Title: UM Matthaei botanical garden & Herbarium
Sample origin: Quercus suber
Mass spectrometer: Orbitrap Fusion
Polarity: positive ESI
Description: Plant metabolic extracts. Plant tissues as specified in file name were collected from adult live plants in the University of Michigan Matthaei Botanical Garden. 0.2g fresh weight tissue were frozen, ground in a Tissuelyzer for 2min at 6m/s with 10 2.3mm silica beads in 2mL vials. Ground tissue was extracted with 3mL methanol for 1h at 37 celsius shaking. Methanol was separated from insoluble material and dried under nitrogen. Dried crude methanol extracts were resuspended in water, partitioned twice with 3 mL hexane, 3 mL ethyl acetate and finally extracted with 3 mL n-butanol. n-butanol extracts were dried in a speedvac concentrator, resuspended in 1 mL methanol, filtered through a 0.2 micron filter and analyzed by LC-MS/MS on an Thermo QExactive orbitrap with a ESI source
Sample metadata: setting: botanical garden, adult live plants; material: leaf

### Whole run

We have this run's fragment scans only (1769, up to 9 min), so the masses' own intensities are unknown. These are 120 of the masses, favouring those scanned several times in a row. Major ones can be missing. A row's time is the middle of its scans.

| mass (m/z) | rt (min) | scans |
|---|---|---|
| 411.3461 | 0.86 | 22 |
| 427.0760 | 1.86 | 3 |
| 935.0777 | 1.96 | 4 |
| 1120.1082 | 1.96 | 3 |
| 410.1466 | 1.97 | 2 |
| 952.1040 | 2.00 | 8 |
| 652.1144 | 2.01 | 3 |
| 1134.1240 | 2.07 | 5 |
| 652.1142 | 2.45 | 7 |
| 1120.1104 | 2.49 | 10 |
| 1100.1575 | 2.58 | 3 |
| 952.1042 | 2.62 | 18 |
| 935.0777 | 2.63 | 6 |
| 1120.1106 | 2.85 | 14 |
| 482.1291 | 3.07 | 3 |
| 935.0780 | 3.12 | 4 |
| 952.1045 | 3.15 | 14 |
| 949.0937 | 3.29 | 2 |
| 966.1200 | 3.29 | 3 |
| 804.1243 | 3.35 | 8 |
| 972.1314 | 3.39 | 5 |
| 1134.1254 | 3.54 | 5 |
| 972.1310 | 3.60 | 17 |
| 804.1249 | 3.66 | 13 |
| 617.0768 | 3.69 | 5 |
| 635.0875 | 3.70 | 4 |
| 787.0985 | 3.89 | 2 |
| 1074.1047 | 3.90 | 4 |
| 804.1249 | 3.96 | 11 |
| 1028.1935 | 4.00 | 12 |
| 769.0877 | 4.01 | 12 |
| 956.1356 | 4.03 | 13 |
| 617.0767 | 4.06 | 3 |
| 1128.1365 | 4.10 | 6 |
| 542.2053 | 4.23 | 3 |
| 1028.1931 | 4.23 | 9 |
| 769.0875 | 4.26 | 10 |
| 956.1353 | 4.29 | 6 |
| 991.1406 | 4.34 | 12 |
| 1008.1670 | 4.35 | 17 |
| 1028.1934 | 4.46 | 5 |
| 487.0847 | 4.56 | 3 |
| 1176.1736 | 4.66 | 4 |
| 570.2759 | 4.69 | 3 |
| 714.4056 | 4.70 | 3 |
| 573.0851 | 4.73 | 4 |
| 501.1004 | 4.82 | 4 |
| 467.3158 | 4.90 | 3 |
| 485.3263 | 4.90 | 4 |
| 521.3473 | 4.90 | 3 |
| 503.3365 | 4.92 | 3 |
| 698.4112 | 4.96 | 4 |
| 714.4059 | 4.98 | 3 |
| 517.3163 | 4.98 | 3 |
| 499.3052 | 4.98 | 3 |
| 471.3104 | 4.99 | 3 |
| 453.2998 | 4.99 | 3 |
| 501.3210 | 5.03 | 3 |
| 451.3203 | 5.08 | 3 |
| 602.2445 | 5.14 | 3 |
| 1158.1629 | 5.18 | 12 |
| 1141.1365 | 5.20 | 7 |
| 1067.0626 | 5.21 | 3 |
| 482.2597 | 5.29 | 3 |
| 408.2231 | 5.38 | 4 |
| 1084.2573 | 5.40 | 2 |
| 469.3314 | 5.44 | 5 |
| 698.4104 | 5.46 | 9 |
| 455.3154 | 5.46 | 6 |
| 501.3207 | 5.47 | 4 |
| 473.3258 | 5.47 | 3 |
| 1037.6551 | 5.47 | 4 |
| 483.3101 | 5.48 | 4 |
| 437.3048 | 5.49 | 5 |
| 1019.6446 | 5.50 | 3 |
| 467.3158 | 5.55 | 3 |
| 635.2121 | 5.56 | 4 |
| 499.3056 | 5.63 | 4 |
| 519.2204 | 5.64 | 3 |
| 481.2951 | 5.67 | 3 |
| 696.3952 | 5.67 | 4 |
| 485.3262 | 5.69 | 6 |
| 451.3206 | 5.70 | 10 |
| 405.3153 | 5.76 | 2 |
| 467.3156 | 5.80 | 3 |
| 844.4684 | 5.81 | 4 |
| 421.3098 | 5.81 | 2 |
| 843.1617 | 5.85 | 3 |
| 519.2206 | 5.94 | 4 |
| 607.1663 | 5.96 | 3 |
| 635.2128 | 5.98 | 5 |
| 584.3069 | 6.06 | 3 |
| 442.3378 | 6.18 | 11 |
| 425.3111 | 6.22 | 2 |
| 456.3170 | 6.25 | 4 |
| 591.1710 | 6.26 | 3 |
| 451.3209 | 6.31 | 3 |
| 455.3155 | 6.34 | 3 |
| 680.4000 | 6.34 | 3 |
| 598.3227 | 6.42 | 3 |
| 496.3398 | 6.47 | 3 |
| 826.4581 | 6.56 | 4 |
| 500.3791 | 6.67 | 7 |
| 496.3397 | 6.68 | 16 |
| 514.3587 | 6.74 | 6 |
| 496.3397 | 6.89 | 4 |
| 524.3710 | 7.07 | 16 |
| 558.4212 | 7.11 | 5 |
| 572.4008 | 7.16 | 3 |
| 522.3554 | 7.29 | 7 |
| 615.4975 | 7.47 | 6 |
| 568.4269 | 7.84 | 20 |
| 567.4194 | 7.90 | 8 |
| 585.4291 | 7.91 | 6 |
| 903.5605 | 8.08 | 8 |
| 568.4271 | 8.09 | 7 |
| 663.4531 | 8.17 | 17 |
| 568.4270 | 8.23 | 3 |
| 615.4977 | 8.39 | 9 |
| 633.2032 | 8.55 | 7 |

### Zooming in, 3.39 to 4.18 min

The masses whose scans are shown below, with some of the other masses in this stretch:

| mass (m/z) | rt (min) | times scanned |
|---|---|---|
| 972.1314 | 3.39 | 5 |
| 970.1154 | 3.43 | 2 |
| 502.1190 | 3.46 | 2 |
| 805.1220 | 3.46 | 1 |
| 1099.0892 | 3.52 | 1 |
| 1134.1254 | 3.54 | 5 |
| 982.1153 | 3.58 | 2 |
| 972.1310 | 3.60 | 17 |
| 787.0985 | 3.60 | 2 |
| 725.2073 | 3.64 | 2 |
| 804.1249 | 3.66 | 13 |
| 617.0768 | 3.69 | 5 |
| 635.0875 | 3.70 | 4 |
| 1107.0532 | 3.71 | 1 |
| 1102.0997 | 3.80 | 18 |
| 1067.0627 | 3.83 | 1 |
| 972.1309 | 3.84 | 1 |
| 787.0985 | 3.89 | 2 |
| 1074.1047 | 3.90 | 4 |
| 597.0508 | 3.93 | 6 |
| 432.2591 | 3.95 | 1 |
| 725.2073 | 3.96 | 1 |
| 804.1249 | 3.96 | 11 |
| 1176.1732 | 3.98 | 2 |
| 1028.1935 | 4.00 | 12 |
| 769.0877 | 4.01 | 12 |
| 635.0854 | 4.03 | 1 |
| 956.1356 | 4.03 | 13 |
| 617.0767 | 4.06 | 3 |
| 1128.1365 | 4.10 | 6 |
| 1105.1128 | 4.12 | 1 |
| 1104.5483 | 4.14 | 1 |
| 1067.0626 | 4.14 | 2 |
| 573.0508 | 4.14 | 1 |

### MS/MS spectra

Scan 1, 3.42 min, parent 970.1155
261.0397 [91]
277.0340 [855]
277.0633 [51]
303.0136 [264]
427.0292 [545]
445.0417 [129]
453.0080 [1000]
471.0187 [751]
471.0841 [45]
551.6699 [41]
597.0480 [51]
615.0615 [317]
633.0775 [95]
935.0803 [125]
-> Ion formula C41H32NO27+; adduct and structure open. Class: Tannins.
Peak formulas, by exact mass: 261.0397 = C13H9O6+; 277.0340 = C13H9O7+; 427.0292 = C20H11O11+; 445.0417 = C20H13O12+; 471.0187 = C21H11O13+; 615.0615 = C27H19O17+; 935.0803 = C41H27O26+ (loss of H2O + NH3)

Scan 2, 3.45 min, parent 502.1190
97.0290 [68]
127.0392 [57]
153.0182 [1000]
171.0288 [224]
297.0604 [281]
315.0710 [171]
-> C20H20O14, seen as [M+NH4]+. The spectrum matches [3,4,5-trihydroxy-6-(3,4,5-trihydroxybenzoyl)oxyoxan-2-yl]methyl 3,4,5-trihydroxybenzoate, O=C(OCC1OC(OC(=O)c2cc(O)c(O)c(O)c2)C(O)C(O)C1O)c1cc(O)c(O)c(O)c1 (MSI level 2). No standard was run, so an isomer is possible.
Peak formulas, by exact mass: 97.0290 = C5H5O2+; 127.0392 = C6H7O3+; 153.0182 = C7H5O4+; 171.0288 = C7H7O5+; 297.0604 = C13H13O8+; 315.0710 = C13H15O9+

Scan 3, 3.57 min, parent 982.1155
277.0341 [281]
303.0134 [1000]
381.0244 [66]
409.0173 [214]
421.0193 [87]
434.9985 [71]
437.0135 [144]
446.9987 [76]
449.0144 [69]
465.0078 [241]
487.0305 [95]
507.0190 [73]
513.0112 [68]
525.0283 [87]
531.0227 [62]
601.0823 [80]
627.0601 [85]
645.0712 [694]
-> C42H32NO27+; most likely C42H28O27 as [M+NH4]+. No structure assigned.
Peak formulas, by exact mass: 277.0341 = C13H9O7+; 601.0823 = C27H21O16+; 627.0601 = C28H19O17+; 645.0712 = C28H21O18+

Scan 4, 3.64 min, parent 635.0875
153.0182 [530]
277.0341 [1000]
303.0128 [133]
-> C27H23O18+; most likely C27H22O18 as [M+H]+. No structure assigned. Class: Tannins.
Peak formulas, by exact mass: 153.0182 = C7H5O4+; 277.0341 = C13H9O7+

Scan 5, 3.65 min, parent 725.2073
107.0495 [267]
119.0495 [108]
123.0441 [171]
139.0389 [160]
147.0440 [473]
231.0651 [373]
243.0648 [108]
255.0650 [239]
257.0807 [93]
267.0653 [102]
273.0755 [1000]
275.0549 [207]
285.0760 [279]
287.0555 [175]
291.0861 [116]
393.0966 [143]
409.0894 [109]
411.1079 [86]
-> C36H37O16+; most likely C36H36O16 as [M+H]+. No structure assigned.
Peak formulas, by exact mass: 107.0495 = C7H7O+; 119.0495 = C8H7O+; 123.0441 = C7H7O2+; 139.0389 = C7H7O3+; 147.0440 = C9H7O2+; 231.0651 = C13H11O4+; 243.0648 = C14H11O4+; 255.0650 = C15H11O4+; 257.0807 = C15H13O4+; 267.0653 = C16H11O4+; 273.0755 = C15H13O5+; 275.0549 = C14H11O6+; 285.0760 = C16H13O5+; 287.0555 = C15H11O6+; 291.0861 = C15H15O6+; 393.0966 = C22H17O7+; 411.1079 = C22H19O8+
Candidates for C36H36O16 [M+H]+, with the chance of each: OCC1OC(OC2Cc3c(O)cc(O)c(C4c5c(O)cc(O)cc5OC(c5ccc(O)cc5)C4O)c3OC2c2ccc(O)c(O)c2)C(O)C(O)C1O: 0.09; OCC1OC(OC2C(c3ccc(O)cc3)Oc3cc(O)cc(O)c3C2c2c(O)cc(O)c3c2OC(c2ccc(O)c(O)c2)C(O)C3)C(O)C(O)C1O: 0.04; none of these: 0.87

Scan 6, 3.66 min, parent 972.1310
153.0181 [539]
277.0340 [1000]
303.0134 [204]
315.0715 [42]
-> Tentatively O=C(O)c1cc(O)c(Oc2c(C(=O)OC3C(O)OC4COC(=O)c5cc(O)c(O)c(O)c5-c5c(cc(O)c(O)c5O)C(=O)OC4C3OC(=O)c3cc(O)c(O)c(O)c3)cc(O)c(O)c2O)c(O)c1 or a related isomer (C41H30O27, [M+NH4]+).
Peak formulas, by exact mass: 153.0181 = C7H5O4+; 277.0340 = C13H9O7+; 315.0715 = C13H15O9+

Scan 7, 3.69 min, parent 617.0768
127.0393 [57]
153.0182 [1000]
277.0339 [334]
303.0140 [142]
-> Ion formula C27H21O17+; adduct and structure open.
Peak formulas, by exact mass: 127.0393 = C6H7O3+; 153.0182 = C7H5O4+; 277.0339 = C13H9O7+

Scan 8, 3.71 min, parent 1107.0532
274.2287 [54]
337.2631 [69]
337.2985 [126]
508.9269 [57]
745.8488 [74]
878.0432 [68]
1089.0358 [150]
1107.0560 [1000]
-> Ion formula C48H28NaO30+; adduct and structure open. Another ion of the same compound would help confirm this.

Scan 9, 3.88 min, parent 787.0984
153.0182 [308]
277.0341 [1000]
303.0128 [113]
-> C34H27O22+; most likely C34H26O22 as [M+H]+. No structure assigned. Class: Tannins.
Peak formulas, by exact mass: 153.0182 = C7H5O4+; 277.0341 = C13H9O7+
Candidates for C34H26O22 [M+H]+, with the chance of each: Tellimagrandin I, O=C(OC1C(O)OC2COC(=O)c3cc(O)c(O)c(O)c3-c3c(cc(O)c(O)c3O)C(=O)OC2C1OC(=O)c1cc(O)c(O)c(O)c1)c1cc(O)c(O)c(O)c1: 0.11; O=C(OCC1OC(OC(=O)c2cc(O)c(O)c(O)c2)C(O)C2OC(=O)c3cc(O)c(O)c(O)c3-c3c(cc(O)c(O)c3O)C(=O)OC12)c1cc(O)c(O)c(O)c1: 0.04; none of these: 0.85

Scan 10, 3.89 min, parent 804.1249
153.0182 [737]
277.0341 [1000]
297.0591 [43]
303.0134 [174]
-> Elutes with scan 9, and the two masses fit one molecule, C34H26O22, as [M+H]+ there and [M+NH4]+ here. Tentatively O=C(OC1OC2COC(=O)c3cc(O)c(O)c(O)c3-c3c(cc(O)c(O)c3O)C(=O)OC(C2O)C1OC(=O)c1cc(O)c(O)c(O)c1)c1cc(O)c(O)c(O)c1 or a related isomer (C34H26O22, [M+NH4]+).
Peak formulas, by exact mass: 153.0182 = C7H5O4+; 277.0341 = C13H9O7+

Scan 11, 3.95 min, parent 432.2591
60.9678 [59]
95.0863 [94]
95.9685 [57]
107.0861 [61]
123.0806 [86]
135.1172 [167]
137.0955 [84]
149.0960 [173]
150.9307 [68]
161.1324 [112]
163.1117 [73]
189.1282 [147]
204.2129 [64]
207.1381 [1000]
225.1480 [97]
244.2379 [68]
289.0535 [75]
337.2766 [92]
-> C21H38NO8+; most likely C21H34O8 as [M+NH4]+. No structure assigned.
Peak formulas, by exact mass: 95.0863 = C7H11+; 107.0861 = C8H11+; 123.0806 = C8H11O+; 135.1172 = C10H15+; 137.0955 = C9H13O+; 149.0960 = C10H13O+; 161.1324 = C12H17+; 163.1117 = C11H15O+; 189.1282 = C13H17O+; 207.1381 = C13H19O2+; 225.1480 = C13H21O3+

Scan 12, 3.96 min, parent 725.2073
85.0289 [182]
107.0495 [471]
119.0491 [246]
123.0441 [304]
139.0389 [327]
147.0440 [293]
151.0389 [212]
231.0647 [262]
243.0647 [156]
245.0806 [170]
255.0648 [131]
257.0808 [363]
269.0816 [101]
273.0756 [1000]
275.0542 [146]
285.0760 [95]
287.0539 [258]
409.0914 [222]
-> C36H37O16+; most likely C36H36O16 as [M+H]+. No structure assigned.
Peak formulas, by exact mass: 85.0289 = C4H5O2+; 107.0495 = C7H7O+; 119.0491 = C8H7O+; 123.0441 = C7H7O2+; 139.0389 = C7H7O3+; 147.0440 = C9H7O2+; 151.0389 = C8H7O3+; 231.0647 = C13H11O4+; 243.0647 = C14H11O4+; 245.0806 = C14H13O4+; 255.0648 = C15H11O4+; 257.0808 = C15H13O4+; 269.0816 = C16H13O4+; 273.0756 = C15H13O5+; 275.0542 = C14H11O6+; 285.0760 = C16H13O5+; 409.0914 = C22H17O8+
Candidates for C36H36O16 [M+H]+, with the chance of each: OCC1OC(OC2Cc3c(O)cc(O)c(C4c5c(O)cc(O)cc5OC(c5ccc(O)cc5)C4O)c3OC2c2ccc(O)c(O)c2)C(O)C(O)C1O: 0.09; OCC1OC(OC2C(c3ccc(O)cc3)Oc3cc(O)cc(O)c3C2c2c(O)cc(O)c3c2OC(c2ccc(O)c(O)c2)C(O)C3)C(O)C(O)C1O: 0.04; none of these: 0.87

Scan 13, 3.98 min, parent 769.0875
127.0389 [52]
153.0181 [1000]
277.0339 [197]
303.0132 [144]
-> Ion formula C34H25O21+; adduct and structure open.
Peak formulas, by exact mass: 127.0389 = C6H7O3+; 153.0181 = C7H5O4+; 277.0339 = C13H9O7+

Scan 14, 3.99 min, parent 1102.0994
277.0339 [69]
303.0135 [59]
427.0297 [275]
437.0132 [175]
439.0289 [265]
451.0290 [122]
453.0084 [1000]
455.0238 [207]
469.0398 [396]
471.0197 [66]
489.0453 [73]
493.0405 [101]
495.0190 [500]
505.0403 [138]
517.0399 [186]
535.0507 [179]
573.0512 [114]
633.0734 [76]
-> Tentatively O=C1OCC2OC(O)C3OC(=O)c4cc(O)c(O)c(O)c4-c4c(cc(O)c(O)c4O)C(=O)OC3C2OC(=O)c2cc(O)c(O)c(O)c2-c2c(O)c(O)c3oc(=O)c4cc(c(O)c5oc(=O)c2c3c54)Oc2c1cc(O)c(O)c2O or a related isomer (C48H28O30, [M+NH4]+). Class: Tannins.
Peak formulas, by exact mass: 277.0339 = C13H9O7+; 427.0297 = C20H11O11+; 439.0289 = C21H11O11+; 455.0238 = C21H11O12+; 469.0398 = C22H13O12+; 471.0197 = C21H11O13+; 489.0453 = C25H13O11+; 493.0405 = C24H13O12+; 505.0403 = C25H13O12+; 633.0734 = C27H21O18+

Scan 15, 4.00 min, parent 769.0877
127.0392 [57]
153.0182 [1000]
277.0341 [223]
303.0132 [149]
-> Ion formula C34H25O21+; adduct and structure open. Class: Tannins.
Peak formulas, by exact mass: 127.0392 = C6H7O3+; 153.0182 = C7H5O4+; 277.0341 = C13H9O7+

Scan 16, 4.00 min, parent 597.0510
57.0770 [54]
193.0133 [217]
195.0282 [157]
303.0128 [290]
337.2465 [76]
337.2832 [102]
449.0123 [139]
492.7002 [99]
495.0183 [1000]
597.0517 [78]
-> C27H17O16+; most likely C27H16O16 as [M+H]+. No structure assigned. Class: Tannins.
Peak formulas, by exact mass: 193.0133 = C9H5O5+; 195.0282 = C9H7O5+; 597.0517 = C27H17O16+ precursor

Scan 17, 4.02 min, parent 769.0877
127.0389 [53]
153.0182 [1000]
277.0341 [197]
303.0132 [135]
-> Ion formula C34H25O21+; adduct and structure open. Class: Tannins.
Peak formulas, by exact mass: 127.0389 = C6H7O3+; 153.0182 = C7H5O4+; 277.0341 = C13H9O7+

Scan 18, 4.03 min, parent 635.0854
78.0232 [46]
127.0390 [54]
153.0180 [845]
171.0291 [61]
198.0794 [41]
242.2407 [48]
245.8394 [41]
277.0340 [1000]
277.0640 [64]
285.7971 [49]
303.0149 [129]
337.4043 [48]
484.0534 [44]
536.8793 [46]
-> C27H23O18+; most likely C27H22O18 as [M+H]+. No structure assigned.
Peak formulas, by exact mass: 127.0390 = C6H7O3+; 153.0180 = C7H5O4+; 171.0291 = C7H7O5+; 277.0340 = C13H9O7+

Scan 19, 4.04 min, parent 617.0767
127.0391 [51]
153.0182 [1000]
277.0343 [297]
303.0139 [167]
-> Appears at about the same time as scan 18, and the two masses fit one molecule, C27H22O18, as [M+H]+ there and [M+H-H2O]+ here. The ion is then C27H21O17+.
Peak formulas, by exact mass: 127.0391 = C6H7O3+; 153.0182 = C7H5O4+; 277.0343 = C13H9O7+

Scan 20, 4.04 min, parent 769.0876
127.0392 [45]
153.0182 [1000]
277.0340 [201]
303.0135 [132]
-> Ion formula C34H25O21+; adduct and structure open.
Peak formulas, by exact mass: 127.0392 = C6H7O3+; 153.0182 = C7H5O4+; 277.0340 = C13H9O7+

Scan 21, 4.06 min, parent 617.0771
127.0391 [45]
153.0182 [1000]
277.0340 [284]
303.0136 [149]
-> Appears at about the same time as scan 18, and the two masses fit one molecule, C27H22O18, as [M+H]+ there and [M+H-H2O]+ here. So this ion is probably C27H21O17+.
Peak formulas, by exact mass: 127.0391 = C6H7O3+; 153.0182 = C7H5O4+; 277.0340 = C13H9O7+

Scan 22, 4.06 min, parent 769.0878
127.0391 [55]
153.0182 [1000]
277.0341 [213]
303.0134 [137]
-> Ion formula C34H25O21+; adduct and structure open.
Peak formulas, by exact mass: 127.0391 = C6H7O3+; 153.0182 = C7H5O4+; 277.0341 = C13H9O7+

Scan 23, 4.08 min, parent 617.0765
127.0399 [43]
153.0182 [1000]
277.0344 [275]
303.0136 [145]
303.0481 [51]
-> Elutes with scan 18, and the two masses fit one molecule, C27H22O18, as [M+H]+ there and [M+H-H2O]+ here. The ion is then C27H21O17+.
Peak formulas, by exact mass: 127.0399 = C6H7O3+; 153.0182 = C7H5O4+; 277.0344 = C13H9O7+

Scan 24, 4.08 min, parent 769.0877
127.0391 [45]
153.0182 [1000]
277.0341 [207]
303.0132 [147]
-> Ion formula C34H25O21+; adduct and structure open.
Peak formulas, by exact mass: 127.0391 = C6H7O3+; 153.0182 = C7H5O4+; 277.0341 = C13H9O7+

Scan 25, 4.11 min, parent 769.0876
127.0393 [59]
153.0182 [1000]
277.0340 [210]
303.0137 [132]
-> Ion formula C34H25O21+; adduct and structure open.
Peak formulas, by exact mass: 127.0393 = C6H7O3+; 153.0182 = C7H5O4+; 277.0340 = C13H9O7+

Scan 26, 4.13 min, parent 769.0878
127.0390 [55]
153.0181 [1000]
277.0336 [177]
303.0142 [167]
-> Ion formula C34H25O21+; adduct and structure open.
Peak formulas, by exact mass: 127.0390 = C6H7O3+; 153.0181 = C7H5O4+; 277.0336 = C13H9O7+

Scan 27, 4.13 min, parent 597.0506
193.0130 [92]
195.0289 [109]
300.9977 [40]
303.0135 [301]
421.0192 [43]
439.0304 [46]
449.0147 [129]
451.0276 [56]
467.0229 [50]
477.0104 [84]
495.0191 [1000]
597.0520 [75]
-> C27H17O16+; most likely C27H16O16 as [M+H]+. No structure assigned. Class: Tannins.
Peak formulas, by exact mass: 193.0130 = C9H5O5+; 195.0289 = C9H7O5+; 439.0304 = C21H11O11+; 597.0520 = C27H17O16+ precursor

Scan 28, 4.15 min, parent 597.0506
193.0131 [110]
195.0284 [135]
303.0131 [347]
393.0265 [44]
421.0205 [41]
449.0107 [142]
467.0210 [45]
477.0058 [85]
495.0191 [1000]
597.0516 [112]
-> C27H17O16+; most likely C27H16O16 as [M+H]+. No structure assigned. Class: Tannins.
Peak formulas, by exact mass: 193.0131 = C9H5O5+; 195.0284 = C9H7O5+; 597.0516 = C27H17O16+ precursor

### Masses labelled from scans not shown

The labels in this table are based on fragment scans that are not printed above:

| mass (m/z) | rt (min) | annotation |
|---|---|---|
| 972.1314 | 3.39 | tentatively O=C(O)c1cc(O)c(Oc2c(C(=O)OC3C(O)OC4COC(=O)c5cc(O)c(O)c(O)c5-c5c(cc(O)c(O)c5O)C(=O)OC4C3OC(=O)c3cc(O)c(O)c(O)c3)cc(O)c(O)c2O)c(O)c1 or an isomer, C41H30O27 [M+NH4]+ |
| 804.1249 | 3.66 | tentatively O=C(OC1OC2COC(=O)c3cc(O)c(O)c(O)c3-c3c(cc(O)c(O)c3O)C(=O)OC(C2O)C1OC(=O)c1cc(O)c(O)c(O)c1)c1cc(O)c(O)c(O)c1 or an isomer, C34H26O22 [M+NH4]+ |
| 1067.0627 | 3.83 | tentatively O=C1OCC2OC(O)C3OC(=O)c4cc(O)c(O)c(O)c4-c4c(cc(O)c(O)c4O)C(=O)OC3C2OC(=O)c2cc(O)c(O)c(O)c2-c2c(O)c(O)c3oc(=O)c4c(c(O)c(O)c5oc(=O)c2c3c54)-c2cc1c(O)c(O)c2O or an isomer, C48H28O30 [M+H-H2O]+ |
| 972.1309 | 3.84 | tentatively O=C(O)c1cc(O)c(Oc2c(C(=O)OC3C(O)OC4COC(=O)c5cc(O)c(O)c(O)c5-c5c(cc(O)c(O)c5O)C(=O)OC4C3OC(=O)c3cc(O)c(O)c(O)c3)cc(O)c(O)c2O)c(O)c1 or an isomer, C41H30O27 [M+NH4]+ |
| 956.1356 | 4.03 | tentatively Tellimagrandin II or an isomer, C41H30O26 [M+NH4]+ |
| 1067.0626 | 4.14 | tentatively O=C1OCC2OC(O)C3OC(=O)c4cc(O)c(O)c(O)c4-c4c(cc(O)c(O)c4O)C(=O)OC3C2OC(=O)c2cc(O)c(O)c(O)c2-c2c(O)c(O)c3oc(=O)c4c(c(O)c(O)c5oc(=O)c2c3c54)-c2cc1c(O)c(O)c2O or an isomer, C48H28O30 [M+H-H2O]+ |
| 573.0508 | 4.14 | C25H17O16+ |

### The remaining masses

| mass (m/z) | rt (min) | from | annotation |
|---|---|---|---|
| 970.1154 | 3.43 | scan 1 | C41H32NO27+ |
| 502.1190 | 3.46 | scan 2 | putatively [3,4,5-trihydroxy-6-(3,4,5-trihydroxybenzoyl)oxyoxan-2-yl]methyl 3,4,5-trihydroxybenzoate or an isomer, C20H20O14 [M+NH4]+ |
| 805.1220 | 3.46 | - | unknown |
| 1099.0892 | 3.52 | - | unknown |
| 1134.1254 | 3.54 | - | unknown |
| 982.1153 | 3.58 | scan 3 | probably C42H28O27 [M+NH4]+ |
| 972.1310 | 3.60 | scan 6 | tentatively O=C(O)c1cc(O)c(Oc2c(C(=O)OC3C(O)OC4COC(=O)c5cc(O)c(O)c(O)c5-c5c(cc(O)c(O)c5O)C(=O)OC4C3OC(=O)c3cc(O)c(O)c(O)c3)cc(O)c(O)c2O)c(O)c1 or an isomer, C41H30O27 [M+NH4]+ |
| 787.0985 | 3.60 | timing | probably [M+H]+ of the molecule that gives 804.1249 (C34H26O22) |
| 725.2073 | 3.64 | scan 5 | probably C36H36O16 [M+H]+ |
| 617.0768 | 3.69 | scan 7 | C27H21O17+ |
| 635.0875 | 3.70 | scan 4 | probably C27H22O18 [M+H]+ |
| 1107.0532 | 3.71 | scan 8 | probably C48H28NaO30+ |
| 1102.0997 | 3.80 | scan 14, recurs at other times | tentatively O=C1OCC2OC(O)C3OC(=O)c4cc(O)c(O)c(O)c4-c4c(cc(O)c(O)c4O)C(=O)OC3C2OC(=O)c2cc(O)c(O)c(O)c2-c2c(O)c(O)c3oc(=O)c4cc(c(O)c5oc(=O)c2c3c54)Oc2c1cc(O)c(O)c2O or an isomer, C48H28O30 [M+NH4]+ (perhaps background, or a peak's tail) |
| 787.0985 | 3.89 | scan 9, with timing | probably [M+H]+ of the molecule that gives 804.1249 (C34H26O22) |
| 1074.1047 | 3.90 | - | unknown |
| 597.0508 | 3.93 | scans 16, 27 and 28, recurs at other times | probably C27H16O16 [M+H]+ (perhaps background, or a peak's tail) |
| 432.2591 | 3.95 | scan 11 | probably C21H34O8 [M+NH4]+ |
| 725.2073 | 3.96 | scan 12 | probably C36H36O16 [M+H]+ |
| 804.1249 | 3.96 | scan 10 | tentatively O=C(OC1OC2COC(=O)c3cc(O)c(O)c(O)c3-c3c(cc(O)c(O)c3O)C(=O)OC(C2O)C1OC(=O)c1cc(O)c(O)c(O)c1)c1cc(O)c(O)c(O)c1 or an isomer, C34H26O22 [M+NH4]+ |
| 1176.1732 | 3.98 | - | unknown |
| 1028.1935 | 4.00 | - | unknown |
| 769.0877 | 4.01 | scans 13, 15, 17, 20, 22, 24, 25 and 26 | C34H25O21+ |
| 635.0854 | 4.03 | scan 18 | probably C27H22O18 [M+H]+ |
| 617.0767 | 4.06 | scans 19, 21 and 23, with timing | probably [M+H-H2O]+ of the molecule that gives 635.0854 (C27H22O18) |
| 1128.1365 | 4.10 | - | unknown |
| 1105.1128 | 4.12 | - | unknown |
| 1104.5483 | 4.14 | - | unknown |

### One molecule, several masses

- At 3.66 min, 2 masses probably come from one molecule, tentatively O=C(OC1OC2COC(=O)c3cc(O)c(O)c(O)c3-c3c(cc(O)c(O)c3O)C(=O)OC(C2O)C1OC(=O)c1cc(O)c(O)c(O)c1)c1cc(O)c(O)c(O)c1 or an isomer (C34H26O22): 804.1249 [M+NH4]+ and 787.0985 [M+H]+.
- At 3.96 min, 2 masses probably come from one molecule, tentatively O=C(OC1OC2COC(=O)c3cc(O)c(O)c(O)c3-c3c(cc(O)c(O)c3O)C(=O)OC(C2O)C1OC(=O)c1cc(O)c(O)c(O)c1)c1cc(O)c(O)c(O)c1 or an isomer (C34H26O22): 804.1249 [M+NH4]+ and 787.0985 [M+H]+.
- At 4.03 min, 2 masses probably come from one molecule, C27H22O18: 635.0854 [M+H]+ and 617.0767 [M+H-H2O]+.